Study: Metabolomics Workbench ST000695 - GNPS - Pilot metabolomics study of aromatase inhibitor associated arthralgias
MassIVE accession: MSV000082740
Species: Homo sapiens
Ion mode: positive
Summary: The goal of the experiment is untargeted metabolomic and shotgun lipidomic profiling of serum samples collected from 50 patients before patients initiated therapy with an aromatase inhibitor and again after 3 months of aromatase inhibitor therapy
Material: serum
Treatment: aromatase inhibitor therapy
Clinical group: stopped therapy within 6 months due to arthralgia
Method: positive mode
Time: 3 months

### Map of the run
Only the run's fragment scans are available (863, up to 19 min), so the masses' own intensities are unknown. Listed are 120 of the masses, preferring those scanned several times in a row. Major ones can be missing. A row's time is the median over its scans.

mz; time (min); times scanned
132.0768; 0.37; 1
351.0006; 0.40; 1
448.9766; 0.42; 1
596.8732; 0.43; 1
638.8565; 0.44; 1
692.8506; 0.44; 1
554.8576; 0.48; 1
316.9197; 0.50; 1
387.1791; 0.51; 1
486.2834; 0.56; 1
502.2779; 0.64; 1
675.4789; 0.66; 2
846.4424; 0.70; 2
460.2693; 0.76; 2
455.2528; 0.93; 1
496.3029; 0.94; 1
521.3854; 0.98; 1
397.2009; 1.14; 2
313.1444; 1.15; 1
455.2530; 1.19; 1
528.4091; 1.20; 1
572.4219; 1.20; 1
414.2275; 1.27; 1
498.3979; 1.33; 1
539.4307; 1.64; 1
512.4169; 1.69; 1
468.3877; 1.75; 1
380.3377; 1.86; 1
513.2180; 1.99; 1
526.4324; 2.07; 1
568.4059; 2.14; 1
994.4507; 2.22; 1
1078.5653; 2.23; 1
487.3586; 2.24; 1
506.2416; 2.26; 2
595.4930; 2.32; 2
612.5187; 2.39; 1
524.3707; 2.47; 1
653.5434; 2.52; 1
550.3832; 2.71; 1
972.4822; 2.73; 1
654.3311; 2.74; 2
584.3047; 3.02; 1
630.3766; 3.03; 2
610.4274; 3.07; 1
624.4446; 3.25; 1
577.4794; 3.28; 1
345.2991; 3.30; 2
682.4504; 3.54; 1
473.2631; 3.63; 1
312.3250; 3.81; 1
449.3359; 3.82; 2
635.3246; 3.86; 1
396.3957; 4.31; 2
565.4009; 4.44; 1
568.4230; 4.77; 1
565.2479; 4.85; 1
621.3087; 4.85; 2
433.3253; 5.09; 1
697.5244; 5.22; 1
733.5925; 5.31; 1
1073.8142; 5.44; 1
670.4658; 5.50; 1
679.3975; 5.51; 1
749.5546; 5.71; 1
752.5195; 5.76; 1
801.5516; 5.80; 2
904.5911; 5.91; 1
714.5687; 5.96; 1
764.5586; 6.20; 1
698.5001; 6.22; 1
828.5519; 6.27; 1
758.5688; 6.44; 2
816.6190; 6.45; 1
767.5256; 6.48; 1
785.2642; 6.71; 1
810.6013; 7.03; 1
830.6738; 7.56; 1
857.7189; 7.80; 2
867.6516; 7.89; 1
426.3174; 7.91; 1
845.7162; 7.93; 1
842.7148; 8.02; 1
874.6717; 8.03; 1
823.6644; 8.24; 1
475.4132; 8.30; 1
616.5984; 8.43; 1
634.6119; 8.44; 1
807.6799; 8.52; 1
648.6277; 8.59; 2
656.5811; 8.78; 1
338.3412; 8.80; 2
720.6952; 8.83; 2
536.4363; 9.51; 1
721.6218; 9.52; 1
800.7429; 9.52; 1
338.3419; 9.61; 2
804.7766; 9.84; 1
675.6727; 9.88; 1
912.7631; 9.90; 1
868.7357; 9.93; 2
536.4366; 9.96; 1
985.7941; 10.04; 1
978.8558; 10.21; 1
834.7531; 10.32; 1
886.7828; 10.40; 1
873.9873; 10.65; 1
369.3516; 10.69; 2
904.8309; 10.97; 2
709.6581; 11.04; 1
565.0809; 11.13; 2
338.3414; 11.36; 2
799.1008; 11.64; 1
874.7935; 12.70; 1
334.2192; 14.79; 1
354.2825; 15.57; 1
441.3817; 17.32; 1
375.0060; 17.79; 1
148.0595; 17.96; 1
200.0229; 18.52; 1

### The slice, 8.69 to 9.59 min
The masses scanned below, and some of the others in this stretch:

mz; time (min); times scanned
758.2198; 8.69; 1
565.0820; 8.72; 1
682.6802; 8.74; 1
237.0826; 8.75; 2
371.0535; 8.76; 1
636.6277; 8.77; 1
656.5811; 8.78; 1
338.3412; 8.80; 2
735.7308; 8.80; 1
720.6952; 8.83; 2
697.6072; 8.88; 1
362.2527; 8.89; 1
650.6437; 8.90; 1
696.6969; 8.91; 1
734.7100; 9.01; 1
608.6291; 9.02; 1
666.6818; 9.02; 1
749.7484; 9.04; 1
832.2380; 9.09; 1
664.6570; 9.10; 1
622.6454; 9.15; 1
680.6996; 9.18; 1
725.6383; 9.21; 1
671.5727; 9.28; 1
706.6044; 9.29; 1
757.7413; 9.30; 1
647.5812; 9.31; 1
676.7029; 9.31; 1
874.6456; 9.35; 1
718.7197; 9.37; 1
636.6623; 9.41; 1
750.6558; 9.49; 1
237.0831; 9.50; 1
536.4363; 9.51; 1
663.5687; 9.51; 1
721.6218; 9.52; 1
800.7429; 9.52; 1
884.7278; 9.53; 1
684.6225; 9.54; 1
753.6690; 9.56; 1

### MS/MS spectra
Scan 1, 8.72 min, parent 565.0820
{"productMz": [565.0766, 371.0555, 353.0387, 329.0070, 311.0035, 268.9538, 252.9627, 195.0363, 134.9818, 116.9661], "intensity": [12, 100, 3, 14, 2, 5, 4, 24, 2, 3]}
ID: Candidate ion formulas, none certain: C16H27N2O16P2+, score 0.25.

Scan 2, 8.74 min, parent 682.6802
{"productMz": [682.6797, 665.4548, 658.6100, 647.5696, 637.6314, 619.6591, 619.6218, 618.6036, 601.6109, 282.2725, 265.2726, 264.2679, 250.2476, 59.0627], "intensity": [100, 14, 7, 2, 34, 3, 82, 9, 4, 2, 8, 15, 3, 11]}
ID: Candidate ion formulas, none certain: C47H88NO+, score 0.34.

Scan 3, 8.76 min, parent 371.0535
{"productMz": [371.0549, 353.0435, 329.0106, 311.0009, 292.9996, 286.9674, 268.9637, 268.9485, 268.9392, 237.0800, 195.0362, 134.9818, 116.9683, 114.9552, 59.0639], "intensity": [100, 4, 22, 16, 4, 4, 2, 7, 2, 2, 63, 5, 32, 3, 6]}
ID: Reads as metal adduct ion.

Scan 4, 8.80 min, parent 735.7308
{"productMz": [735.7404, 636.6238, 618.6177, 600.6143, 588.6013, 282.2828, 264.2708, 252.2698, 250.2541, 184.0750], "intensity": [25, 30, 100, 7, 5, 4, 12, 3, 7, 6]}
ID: Tentatively the lipid Cer 47:2;O2 (C47H91NO3, [M+NH4]+).

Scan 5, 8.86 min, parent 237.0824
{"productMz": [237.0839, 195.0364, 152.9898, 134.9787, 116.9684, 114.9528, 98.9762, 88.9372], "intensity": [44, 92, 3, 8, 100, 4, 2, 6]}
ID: Reads as inorganic or metal-containing ion.

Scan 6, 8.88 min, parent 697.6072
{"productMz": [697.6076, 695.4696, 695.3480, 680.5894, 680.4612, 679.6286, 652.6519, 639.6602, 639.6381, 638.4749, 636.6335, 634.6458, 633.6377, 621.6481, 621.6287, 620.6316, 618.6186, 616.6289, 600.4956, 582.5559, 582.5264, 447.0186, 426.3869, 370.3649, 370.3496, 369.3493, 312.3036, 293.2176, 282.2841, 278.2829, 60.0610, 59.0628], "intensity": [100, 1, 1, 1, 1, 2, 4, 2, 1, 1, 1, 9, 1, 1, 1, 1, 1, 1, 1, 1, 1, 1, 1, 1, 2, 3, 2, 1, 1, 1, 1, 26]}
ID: Best ion formula, uncertain: C41H81N2O6+. Another ion of the same compound would help confirm this.

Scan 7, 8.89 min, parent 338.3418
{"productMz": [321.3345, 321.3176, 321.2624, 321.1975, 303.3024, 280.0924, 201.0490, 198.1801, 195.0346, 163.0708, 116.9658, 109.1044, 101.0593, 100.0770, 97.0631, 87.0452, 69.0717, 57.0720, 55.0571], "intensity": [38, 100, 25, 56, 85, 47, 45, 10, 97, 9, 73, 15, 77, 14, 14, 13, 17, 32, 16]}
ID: Neutral losses: NH3 to 321.3176. Low-mass fragments fit 100.0770 C5H10NO+, 87.0452 C4H7O2+.

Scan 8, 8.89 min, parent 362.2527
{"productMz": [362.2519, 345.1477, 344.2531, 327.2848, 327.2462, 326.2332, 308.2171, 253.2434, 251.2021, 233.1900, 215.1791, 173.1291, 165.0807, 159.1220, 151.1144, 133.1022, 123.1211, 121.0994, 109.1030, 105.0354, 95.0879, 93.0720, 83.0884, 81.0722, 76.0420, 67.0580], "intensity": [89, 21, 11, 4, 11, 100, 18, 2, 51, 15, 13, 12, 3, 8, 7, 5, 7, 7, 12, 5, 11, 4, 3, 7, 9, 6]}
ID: Neutral losses: 2 H2O to 326.2332. Low-mass fragments fit 133.1022 C10H13+. Candidate ion formulas, none certain: C18H36NO6+, score 0.24.

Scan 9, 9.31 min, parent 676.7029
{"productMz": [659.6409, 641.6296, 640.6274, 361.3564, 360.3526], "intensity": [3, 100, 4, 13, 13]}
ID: Reads as inorganic or metal-containing ion.

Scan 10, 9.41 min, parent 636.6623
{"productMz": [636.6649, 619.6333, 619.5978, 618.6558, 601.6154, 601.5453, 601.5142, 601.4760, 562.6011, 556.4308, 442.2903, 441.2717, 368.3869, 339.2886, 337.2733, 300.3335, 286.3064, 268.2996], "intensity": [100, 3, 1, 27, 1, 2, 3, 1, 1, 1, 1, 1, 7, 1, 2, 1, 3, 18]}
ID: Neutral losses: H2O to 618.6558. Ion C42H86NO2+, likely [M+H]+ of C42H85NO2; structure open. A better scan would help confirm this.
Candidates for C42H85NO2 [M+H]+, with the chance of each: N-[(2S,3R)-3-hydroxyoctadecan-2-yl]tetracosanamide, CCCCCCCCCCCCCCCCCCCCCCCC(=O)NC(C)C(O)CCCCCCCCCCCCCCC (47%); N-(1-hydroxyoctadecan-2-yl)tetracosanamide, CCCCCCCCCCCCCCCCCCCCCCCC(=O)NC(CO)CCCCCCCCCCCCCCCC (4%); something else (49%)

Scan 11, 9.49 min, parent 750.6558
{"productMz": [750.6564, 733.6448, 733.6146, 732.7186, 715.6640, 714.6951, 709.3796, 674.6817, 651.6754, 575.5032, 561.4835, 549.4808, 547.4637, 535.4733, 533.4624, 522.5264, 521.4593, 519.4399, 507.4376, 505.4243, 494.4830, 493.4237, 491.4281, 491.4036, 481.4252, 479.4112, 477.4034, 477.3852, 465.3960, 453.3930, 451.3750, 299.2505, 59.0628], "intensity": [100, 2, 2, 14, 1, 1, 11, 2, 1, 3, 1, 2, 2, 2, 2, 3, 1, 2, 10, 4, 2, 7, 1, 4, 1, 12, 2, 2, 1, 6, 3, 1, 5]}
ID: The ion is C46H88NO6+. A better scan would help confirm this.

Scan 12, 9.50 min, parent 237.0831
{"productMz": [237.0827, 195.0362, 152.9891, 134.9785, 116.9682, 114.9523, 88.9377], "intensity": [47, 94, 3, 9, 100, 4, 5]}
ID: Reads as inorganic or metal-containing ion.

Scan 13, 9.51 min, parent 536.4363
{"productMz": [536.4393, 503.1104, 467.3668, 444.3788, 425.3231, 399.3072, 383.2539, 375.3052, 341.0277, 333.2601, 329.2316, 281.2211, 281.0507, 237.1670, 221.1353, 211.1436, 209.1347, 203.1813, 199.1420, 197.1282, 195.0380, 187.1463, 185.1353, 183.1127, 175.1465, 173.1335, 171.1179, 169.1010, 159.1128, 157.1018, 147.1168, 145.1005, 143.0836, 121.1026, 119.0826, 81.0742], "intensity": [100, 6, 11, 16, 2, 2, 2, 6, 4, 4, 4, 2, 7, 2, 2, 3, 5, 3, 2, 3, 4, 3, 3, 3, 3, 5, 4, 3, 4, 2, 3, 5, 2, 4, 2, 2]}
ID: Low-mass fragments fit 173.1335 C13H17+, 171.1179 C13H15+, 157.1018 C12H13+, 121.1026 C9H13+.

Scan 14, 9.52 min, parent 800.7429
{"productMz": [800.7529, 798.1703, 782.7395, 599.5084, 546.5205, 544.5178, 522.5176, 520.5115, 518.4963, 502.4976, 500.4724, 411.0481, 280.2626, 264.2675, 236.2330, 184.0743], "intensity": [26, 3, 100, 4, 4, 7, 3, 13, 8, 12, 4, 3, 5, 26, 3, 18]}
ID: Neutral losses: H2O to 782.7395. Assigned ions: 782.7395 C52H96NO3+, 264.2675 C18H34N+. Ion C52H98NO4+, likely [M+H]+ of C52H97NO4; structure open.
Candidates for C52H97NO4 [M+H]+, with the chance of each: CCCCCC=CCC=CCCCCCCCC(=O)OCC(NC(=O)CCCCCCCCCCCCCCC)C(O)C=CCCCCCCCCCCCCC (in silico) (18%); something else (82%)

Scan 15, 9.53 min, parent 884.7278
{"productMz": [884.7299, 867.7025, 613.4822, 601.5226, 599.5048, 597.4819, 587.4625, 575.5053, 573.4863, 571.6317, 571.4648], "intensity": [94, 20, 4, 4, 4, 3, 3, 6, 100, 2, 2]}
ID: Neutral losses: NH3 to 867.7025. Best ion formula, uncertain: C55H98NO7+.

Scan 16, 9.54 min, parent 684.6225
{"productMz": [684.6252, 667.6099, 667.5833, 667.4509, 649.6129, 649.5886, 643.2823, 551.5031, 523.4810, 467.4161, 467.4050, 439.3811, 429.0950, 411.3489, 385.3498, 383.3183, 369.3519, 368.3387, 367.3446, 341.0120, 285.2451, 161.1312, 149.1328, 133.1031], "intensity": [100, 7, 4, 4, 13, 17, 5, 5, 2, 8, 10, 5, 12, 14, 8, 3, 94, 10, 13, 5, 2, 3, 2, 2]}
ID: Neutral losses: H2O + NH3 to 649.5886. Likely the lipid CE 18:1;O (C45H78O3, [M+NH4]+). A better scan would help confirm this.

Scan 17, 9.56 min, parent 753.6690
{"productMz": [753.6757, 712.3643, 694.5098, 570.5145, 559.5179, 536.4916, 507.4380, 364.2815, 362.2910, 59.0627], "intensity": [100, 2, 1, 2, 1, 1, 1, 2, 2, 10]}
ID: The ion is C45H89N2O6+. Another ion of the same compound would help confirm this.

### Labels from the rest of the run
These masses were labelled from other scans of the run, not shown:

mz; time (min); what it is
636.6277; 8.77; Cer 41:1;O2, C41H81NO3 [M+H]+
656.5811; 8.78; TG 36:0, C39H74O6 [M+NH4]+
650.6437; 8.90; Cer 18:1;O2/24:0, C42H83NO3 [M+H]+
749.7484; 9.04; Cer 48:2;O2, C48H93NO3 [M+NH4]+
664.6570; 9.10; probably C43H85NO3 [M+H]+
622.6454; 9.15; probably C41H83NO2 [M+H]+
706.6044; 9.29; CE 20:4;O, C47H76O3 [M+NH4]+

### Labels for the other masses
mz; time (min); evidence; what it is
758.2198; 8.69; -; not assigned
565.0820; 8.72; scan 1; not assigned
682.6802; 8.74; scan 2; not assigned
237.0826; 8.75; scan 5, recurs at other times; probably an inorganic or metal-containing ion (perhaps background, or a peak's tail)
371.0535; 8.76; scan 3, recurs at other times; probably a metal adduct ion (perhaps background, or a peak's tail)
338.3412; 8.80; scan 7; not assigned
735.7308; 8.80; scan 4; tentatively Cer 47:2;O2, C47H91NO3 [M+NH4]+
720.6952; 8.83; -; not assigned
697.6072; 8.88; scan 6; tentatively C41H81N2O6+
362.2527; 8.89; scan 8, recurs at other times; not assigned (perhaps background, or a peak's tail)
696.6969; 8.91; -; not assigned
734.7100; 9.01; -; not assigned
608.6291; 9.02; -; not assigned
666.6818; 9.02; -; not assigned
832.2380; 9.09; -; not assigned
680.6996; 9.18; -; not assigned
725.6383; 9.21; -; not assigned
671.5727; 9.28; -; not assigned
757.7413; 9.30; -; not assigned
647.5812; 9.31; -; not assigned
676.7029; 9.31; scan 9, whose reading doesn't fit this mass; not assigned
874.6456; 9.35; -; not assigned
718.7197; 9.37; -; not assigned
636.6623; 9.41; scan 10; probably C42H85NO2 [M+H]+
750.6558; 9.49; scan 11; probably C46H88NO6+
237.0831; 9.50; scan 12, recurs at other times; probably an inorganic or metal-containing ion (perhaps background, or a peak's tail)
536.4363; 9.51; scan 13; not assigned
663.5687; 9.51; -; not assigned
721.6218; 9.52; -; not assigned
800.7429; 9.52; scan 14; probably C52H97NO4 [M+H]+
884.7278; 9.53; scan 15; tentatively C55H98NO7+
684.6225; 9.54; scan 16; likely CE 18:1;O, C45H78O3 [M+NH4]+
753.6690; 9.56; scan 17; probably C45H89N2O6+